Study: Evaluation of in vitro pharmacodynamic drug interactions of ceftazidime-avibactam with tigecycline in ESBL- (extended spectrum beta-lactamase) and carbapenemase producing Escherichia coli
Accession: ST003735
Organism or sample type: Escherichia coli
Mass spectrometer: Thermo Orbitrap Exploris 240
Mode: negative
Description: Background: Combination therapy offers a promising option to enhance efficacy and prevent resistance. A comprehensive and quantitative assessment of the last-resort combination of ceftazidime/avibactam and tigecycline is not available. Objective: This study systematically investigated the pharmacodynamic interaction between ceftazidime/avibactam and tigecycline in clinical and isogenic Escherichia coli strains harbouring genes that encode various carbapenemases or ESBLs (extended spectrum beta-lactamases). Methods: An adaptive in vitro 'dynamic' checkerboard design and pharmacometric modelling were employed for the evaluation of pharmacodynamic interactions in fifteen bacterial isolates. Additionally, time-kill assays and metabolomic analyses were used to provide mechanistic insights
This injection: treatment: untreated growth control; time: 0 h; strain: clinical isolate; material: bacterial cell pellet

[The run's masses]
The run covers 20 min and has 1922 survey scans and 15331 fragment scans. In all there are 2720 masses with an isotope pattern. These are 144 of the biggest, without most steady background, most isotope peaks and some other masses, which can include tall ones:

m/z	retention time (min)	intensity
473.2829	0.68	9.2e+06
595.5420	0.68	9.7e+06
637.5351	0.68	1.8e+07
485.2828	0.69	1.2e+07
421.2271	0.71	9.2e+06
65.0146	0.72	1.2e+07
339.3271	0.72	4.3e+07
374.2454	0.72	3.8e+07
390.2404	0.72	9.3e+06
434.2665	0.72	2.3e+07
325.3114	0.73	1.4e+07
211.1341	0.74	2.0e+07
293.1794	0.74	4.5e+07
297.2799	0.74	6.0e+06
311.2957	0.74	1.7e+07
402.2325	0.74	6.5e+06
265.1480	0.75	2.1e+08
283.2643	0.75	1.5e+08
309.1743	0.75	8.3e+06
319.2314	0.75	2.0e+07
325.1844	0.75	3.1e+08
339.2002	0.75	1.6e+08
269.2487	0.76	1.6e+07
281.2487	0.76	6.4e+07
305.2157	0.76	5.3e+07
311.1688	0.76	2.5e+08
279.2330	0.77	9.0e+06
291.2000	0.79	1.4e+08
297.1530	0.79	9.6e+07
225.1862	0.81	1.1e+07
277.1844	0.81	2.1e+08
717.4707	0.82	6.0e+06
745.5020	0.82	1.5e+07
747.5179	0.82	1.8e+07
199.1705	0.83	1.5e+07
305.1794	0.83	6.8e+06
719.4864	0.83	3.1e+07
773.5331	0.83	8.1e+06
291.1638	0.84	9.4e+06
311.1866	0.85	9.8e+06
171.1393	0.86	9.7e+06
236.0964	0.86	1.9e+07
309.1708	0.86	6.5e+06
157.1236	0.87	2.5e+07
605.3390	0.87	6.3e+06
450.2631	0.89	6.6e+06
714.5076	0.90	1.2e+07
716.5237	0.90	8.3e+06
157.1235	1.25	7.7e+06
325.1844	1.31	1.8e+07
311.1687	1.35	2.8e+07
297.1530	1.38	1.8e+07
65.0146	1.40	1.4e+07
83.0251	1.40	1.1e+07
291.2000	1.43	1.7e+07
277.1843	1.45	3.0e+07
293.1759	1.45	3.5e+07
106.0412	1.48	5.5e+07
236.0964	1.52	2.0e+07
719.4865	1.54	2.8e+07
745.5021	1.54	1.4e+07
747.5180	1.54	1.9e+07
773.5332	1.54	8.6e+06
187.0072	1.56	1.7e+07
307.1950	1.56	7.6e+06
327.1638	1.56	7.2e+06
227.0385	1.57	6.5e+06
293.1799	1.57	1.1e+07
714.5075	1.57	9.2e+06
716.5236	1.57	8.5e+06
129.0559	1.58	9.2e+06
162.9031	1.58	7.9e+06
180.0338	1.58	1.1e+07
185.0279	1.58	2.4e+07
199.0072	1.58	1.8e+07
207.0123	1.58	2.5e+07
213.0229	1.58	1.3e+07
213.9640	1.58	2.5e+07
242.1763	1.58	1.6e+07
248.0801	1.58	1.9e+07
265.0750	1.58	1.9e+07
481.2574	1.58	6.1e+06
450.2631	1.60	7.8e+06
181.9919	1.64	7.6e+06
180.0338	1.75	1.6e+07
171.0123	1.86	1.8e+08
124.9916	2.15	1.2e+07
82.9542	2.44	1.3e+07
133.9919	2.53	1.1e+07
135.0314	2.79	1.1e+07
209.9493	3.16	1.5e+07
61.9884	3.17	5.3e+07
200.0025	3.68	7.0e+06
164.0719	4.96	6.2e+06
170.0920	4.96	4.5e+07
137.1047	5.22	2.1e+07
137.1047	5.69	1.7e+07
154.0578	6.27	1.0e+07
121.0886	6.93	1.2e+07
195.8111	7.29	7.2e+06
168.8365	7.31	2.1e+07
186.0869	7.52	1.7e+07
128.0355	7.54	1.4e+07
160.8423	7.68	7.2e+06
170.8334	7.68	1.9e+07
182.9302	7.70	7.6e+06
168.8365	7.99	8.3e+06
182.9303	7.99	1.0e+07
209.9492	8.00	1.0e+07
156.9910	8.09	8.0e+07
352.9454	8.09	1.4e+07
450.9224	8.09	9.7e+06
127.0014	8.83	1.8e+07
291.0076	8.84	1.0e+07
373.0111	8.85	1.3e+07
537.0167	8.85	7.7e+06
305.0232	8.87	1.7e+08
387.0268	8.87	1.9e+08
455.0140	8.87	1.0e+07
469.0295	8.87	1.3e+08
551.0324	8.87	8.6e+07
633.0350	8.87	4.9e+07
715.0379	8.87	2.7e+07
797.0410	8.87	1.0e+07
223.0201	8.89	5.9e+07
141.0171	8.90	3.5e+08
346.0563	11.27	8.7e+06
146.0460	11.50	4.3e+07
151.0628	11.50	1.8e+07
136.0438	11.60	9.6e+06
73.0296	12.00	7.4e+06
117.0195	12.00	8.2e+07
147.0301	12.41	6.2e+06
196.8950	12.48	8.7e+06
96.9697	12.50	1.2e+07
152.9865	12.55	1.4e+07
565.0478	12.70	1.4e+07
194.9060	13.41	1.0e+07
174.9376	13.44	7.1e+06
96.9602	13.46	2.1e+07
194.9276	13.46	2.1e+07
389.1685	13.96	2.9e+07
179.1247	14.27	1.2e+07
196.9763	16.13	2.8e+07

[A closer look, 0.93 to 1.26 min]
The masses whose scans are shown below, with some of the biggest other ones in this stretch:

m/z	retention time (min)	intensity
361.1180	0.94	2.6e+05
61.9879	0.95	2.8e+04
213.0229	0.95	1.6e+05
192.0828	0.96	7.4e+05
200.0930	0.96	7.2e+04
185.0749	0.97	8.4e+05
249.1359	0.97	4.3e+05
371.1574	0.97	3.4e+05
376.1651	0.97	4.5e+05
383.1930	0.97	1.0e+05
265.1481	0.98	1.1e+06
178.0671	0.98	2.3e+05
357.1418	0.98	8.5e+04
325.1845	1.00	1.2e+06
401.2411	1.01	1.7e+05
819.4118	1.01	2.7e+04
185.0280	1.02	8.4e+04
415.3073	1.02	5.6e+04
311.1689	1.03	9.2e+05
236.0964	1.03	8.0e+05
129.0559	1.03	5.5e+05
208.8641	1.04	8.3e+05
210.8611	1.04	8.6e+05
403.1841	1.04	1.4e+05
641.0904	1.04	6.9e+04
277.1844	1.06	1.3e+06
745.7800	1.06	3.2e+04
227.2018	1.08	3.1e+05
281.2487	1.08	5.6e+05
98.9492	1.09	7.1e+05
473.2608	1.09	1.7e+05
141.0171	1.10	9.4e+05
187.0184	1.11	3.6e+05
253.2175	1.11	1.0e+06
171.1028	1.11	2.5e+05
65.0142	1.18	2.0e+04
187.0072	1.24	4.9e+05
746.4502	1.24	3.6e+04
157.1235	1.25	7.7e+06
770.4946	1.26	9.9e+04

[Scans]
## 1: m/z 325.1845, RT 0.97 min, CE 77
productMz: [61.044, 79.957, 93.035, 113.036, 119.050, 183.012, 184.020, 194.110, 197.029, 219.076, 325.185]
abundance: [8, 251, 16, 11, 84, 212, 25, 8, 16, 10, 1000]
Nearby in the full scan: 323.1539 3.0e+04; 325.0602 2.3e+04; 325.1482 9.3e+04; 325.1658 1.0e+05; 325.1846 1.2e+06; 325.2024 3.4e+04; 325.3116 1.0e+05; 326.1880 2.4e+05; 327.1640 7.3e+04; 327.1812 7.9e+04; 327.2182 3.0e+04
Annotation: Likely formula C18H30O3S ([M-H]-, ion C18H29O3S-).
Possible structures for C18H30O3S [M-H]- (probability):
  4-dodecan-3-ylbenzenesulfonic acid, CCCCCCCCCC(CC)c1ccc(S(=O)(=O)O)cc1: 14%
  2-dodecan-3-ylbenzenesulfonic acid, CCCCCCCCCC(CC)c1ccccc1S(=O)(=O)O: 5%
  4-dodecan-2-ylbenzenesulfonic acid, CCCCCCCCCCC(C)c1ccc(S(=O)(=O)O)cc1: 5%
  other: 76%

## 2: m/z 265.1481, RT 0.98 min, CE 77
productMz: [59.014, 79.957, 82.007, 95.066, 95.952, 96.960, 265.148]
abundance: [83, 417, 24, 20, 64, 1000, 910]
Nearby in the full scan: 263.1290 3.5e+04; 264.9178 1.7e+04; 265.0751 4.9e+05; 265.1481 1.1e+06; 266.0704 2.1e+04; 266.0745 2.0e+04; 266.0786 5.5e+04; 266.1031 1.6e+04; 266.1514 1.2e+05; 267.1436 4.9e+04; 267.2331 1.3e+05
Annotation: Dodecyl sulfate, CCCCCCCCCCCCOS(=O)(=O)O or a close isomer (C12H26O4S, [M-H]-).

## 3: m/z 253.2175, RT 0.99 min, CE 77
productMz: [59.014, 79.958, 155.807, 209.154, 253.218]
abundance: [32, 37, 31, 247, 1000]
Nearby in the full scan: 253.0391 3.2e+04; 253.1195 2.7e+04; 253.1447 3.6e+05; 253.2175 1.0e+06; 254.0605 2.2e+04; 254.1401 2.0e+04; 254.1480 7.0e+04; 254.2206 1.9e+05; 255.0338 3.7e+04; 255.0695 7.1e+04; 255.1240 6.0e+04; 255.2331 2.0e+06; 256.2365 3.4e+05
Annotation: Composition C16H29O2-; not identified further. May be an in-source fragment.

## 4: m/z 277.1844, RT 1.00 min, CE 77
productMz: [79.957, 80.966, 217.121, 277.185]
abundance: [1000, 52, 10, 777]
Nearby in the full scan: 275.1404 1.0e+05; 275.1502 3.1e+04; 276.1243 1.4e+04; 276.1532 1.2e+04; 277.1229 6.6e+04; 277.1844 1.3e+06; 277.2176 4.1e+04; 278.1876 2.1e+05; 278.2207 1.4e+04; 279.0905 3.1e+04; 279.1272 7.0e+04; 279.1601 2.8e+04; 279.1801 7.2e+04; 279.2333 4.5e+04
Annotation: Likely formula C14H30O3S ([M-H]-, ion C14H29O3S-).
Possible structures for C14H30O3S [M-H]- (probability):
  tetradecane-1-sulfonic acid, CCCCCCCCCCCCCCS(=O)(=O)O: 46%
  tetradecane-6-sulfonic acid, CCCCCCCCC(CCCCC)S(=O)(=O)O: 3%
  tetradecane-5-sulfonic acid, CCCCCCCCCC(CCCC)S(=O)(=O)O: 3%
  other: 48%

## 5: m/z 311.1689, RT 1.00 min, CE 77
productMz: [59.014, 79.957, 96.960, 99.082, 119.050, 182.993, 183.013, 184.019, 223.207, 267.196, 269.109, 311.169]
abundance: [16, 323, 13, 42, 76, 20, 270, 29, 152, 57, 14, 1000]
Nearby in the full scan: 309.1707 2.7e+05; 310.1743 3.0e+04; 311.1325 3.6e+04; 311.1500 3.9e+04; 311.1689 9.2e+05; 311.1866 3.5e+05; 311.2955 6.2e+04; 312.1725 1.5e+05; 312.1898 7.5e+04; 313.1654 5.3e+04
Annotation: Likely formula C17H28O3S ([M-H]-, ion C17H27O3S-).
Possible structures for C17H28O3S [M-H]- (probability):
  4-undecan-3-ylbenzenesulfonic acid, CCCCCCCCC(CC)c1ccc(S(=O)(=O)O)cc1: 8%
  4-undecan-2-ylbenzenesulfonic acid, CCCCCCCCCC(C)c1ccc(S(=O)(=O)O)cc1: 8%
  other: 84%

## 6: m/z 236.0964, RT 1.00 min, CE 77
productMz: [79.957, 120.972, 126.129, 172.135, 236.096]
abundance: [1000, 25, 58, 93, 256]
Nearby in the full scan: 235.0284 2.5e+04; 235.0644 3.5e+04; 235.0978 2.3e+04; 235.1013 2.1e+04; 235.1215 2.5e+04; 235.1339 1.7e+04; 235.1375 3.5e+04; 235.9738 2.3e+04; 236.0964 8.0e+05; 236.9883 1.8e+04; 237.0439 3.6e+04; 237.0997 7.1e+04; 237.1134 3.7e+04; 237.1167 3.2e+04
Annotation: Likely formula C9H19NO4S ([M-H]-, ion C9H18NO4S-).
Possible structures for C9H19NO4S [M-H]- (probability):
  (dibutylamino)-oxomethanesulfonic acid, CCCCN(CCCC)C(=O)S(=O)(=O)O: 11%
  other: 89%

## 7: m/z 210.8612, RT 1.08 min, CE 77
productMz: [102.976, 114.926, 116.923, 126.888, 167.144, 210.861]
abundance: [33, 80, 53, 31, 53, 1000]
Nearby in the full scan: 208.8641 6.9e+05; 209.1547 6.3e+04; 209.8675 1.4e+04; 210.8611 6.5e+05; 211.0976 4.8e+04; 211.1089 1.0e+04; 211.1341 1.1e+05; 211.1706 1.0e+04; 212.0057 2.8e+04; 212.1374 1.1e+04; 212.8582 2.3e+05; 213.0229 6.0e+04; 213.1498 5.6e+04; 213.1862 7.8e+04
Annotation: Likely inorganic or metal-containing ion.

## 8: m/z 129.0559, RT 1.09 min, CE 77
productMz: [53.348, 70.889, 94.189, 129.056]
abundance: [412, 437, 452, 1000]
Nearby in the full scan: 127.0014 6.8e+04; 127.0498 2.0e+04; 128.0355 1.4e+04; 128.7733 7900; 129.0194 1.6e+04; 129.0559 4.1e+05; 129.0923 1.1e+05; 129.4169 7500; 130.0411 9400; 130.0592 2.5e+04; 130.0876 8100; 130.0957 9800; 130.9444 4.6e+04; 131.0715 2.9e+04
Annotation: Composition C6H9O3-; not identified further. A better scan would help confirm this.

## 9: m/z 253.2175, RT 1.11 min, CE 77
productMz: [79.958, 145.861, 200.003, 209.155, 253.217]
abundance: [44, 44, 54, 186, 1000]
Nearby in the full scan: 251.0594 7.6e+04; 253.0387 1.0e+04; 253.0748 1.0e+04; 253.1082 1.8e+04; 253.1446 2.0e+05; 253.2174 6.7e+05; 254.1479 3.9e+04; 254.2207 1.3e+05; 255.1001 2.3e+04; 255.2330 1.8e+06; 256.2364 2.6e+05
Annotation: Composition C16H29O2-; not identified further. May be an in-source fragment.

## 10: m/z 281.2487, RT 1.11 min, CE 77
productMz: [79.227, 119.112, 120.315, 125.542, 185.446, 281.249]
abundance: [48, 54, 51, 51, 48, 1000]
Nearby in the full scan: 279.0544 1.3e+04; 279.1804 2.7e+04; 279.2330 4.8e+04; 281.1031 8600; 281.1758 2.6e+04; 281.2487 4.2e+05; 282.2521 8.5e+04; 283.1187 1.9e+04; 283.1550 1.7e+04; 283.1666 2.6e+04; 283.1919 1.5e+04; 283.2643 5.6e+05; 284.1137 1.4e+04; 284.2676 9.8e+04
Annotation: Composition C18H33O2-; not identified further. A better scan would help confirm this.

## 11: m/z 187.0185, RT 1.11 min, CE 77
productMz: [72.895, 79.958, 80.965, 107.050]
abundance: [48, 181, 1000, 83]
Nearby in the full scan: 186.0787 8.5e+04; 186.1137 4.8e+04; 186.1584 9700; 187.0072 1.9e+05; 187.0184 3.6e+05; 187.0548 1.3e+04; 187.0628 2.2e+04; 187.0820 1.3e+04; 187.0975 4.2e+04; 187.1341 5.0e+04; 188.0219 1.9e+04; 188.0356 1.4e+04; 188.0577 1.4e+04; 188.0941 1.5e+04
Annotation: Likely formula C6H8N2O3S ([M-H]-, ion C6H7N2O3S-).
Possible structures for C6H8N2O3S [M-H]- (probability):
  2,4-dicyanobutane-1-sulfonic acid, N#CCCC(C#N)CS(=O)(=O)O: 6%
  2-pyrimidin-5-ylethanesulfonic acid, O=S(=O)(O)CCc1cncnc1: 4%
  1,4-dicyanobutane-2-sulfonic acid, N#CCCC(CC#N)S(=O)(=O)O: 3%
  other: 87%

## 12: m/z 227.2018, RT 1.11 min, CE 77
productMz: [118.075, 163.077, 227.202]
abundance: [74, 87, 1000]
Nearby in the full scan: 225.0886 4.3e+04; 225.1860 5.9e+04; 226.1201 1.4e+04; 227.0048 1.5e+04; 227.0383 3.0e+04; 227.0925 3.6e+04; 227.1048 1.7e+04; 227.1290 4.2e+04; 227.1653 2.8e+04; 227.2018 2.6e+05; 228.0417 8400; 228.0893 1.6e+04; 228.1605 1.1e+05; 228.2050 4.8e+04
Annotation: Composition C14H27O2-; not identified further. A better scan would help confirm this.

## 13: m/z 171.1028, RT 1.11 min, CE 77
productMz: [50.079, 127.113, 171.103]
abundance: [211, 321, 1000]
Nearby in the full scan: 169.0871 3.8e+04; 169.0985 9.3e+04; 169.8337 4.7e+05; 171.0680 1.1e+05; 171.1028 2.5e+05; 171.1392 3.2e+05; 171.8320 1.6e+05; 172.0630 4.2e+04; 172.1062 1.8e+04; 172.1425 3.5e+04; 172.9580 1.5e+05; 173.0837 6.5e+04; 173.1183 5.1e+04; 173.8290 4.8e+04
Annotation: Precursor loses CO2 to 127.113. Composition C9H15O3-; not identified further. A better scan would help confirm this. The spectrum may be mixed.
Possible structures for C9H16O3 [M-H]- (probability):
  CC(C)CCCC(C=O)C(=O)O (in silico): 7%
  2,5-dimethyl-7-oxoheptanoic acid, CC(CC=O)CCC(C)C(=O)O: 6%
  other: 87%

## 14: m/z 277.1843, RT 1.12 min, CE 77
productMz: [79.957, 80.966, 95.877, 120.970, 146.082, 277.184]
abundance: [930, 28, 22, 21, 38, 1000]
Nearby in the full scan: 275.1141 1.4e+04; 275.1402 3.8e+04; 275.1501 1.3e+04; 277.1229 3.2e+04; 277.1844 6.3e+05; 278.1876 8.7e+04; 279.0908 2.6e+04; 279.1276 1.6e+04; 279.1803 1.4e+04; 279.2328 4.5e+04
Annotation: Best ion formula, uncertain: C14H29O3S-. A better scan would help confirm this.

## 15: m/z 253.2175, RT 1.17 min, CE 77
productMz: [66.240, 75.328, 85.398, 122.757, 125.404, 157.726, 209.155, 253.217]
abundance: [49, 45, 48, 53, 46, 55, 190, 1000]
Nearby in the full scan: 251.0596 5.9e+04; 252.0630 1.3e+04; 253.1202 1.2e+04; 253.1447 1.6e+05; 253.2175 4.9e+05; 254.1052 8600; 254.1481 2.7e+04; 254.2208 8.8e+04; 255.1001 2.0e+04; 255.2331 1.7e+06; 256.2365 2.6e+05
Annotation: Composition C16H29O2-; not identified further. A better scan would help confirm this.

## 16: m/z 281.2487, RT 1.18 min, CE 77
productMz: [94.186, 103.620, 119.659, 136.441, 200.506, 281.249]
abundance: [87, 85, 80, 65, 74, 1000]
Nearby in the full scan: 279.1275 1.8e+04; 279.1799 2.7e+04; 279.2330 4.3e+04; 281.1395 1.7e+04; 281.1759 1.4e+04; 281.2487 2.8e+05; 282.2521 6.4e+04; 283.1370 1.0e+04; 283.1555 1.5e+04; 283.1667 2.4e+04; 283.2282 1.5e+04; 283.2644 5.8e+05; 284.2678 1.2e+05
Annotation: Composition C18H33O2-; not identified further. A better scan would help confirm this.

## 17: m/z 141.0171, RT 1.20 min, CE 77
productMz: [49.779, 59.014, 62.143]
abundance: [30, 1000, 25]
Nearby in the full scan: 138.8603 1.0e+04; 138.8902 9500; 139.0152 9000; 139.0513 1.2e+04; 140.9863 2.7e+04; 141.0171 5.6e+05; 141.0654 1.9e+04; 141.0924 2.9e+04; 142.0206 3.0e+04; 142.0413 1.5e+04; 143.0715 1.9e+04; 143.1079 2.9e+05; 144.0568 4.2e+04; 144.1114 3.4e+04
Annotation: Composition C4H6NaO4-; not identified further. This ion alone may not settle the call.

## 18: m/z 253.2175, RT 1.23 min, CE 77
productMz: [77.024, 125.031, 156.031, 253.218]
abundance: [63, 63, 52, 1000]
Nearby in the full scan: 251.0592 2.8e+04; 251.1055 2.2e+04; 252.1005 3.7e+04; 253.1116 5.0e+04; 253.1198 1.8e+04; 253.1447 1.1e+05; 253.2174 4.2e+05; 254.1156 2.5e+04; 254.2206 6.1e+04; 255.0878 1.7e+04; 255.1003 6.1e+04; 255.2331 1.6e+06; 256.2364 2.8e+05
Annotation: Composition C16H29O2-; not identified further. May be an in-source fragment.

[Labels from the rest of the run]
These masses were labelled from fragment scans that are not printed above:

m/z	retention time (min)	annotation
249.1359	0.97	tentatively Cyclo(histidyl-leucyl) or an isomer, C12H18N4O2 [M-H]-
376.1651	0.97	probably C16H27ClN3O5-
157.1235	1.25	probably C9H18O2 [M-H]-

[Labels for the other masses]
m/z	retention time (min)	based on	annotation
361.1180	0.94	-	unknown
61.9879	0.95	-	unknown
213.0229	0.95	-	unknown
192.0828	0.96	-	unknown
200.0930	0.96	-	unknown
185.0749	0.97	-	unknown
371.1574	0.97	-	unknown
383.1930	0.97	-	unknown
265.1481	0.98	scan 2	Dodecyl sulfate or an isomer, C12H26O4S [M-H]-, usually a lab contaminant
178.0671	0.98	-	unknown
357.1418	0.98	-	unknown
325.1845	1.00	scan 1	probably C18H30O3S [M-H]-
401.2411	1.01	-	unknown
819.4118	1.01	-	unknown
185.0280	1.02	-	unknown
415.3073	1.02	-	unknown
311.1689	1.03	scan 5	probably C17H28O3S [M-H]-
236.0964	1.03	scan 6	probably C9H19NO4S [M-H]-
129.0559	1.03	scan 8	probably C6H9O3-
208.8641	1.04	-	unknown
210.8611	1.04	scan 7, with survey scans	probably an isotope peak of 208.8641
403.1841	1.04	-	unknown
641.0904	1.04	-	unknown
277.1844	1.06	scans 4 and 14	probably C14H30O3S [M-H]-
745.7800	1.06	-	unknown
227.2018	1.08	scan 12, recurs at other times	probably C14H27O2- (perhaps background, or a peak's tail)
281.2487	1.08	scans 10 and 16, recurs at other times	probably C18H33O2- (perhaps background, or a peak's tail)
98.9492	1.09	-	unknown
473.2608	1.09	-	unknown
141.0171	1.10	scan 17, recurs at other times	probably C4H6NaO4- (perhaps background, or a peak's tail)
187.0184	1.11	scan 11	probably C6H8N2O3S [M-H]-
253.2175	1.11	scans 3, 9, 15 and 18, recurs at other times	C16H29O2- (perhaps background, or a peak's tail)
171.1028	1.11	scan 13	probably C9H15O3- (the spectrum may be mixed)
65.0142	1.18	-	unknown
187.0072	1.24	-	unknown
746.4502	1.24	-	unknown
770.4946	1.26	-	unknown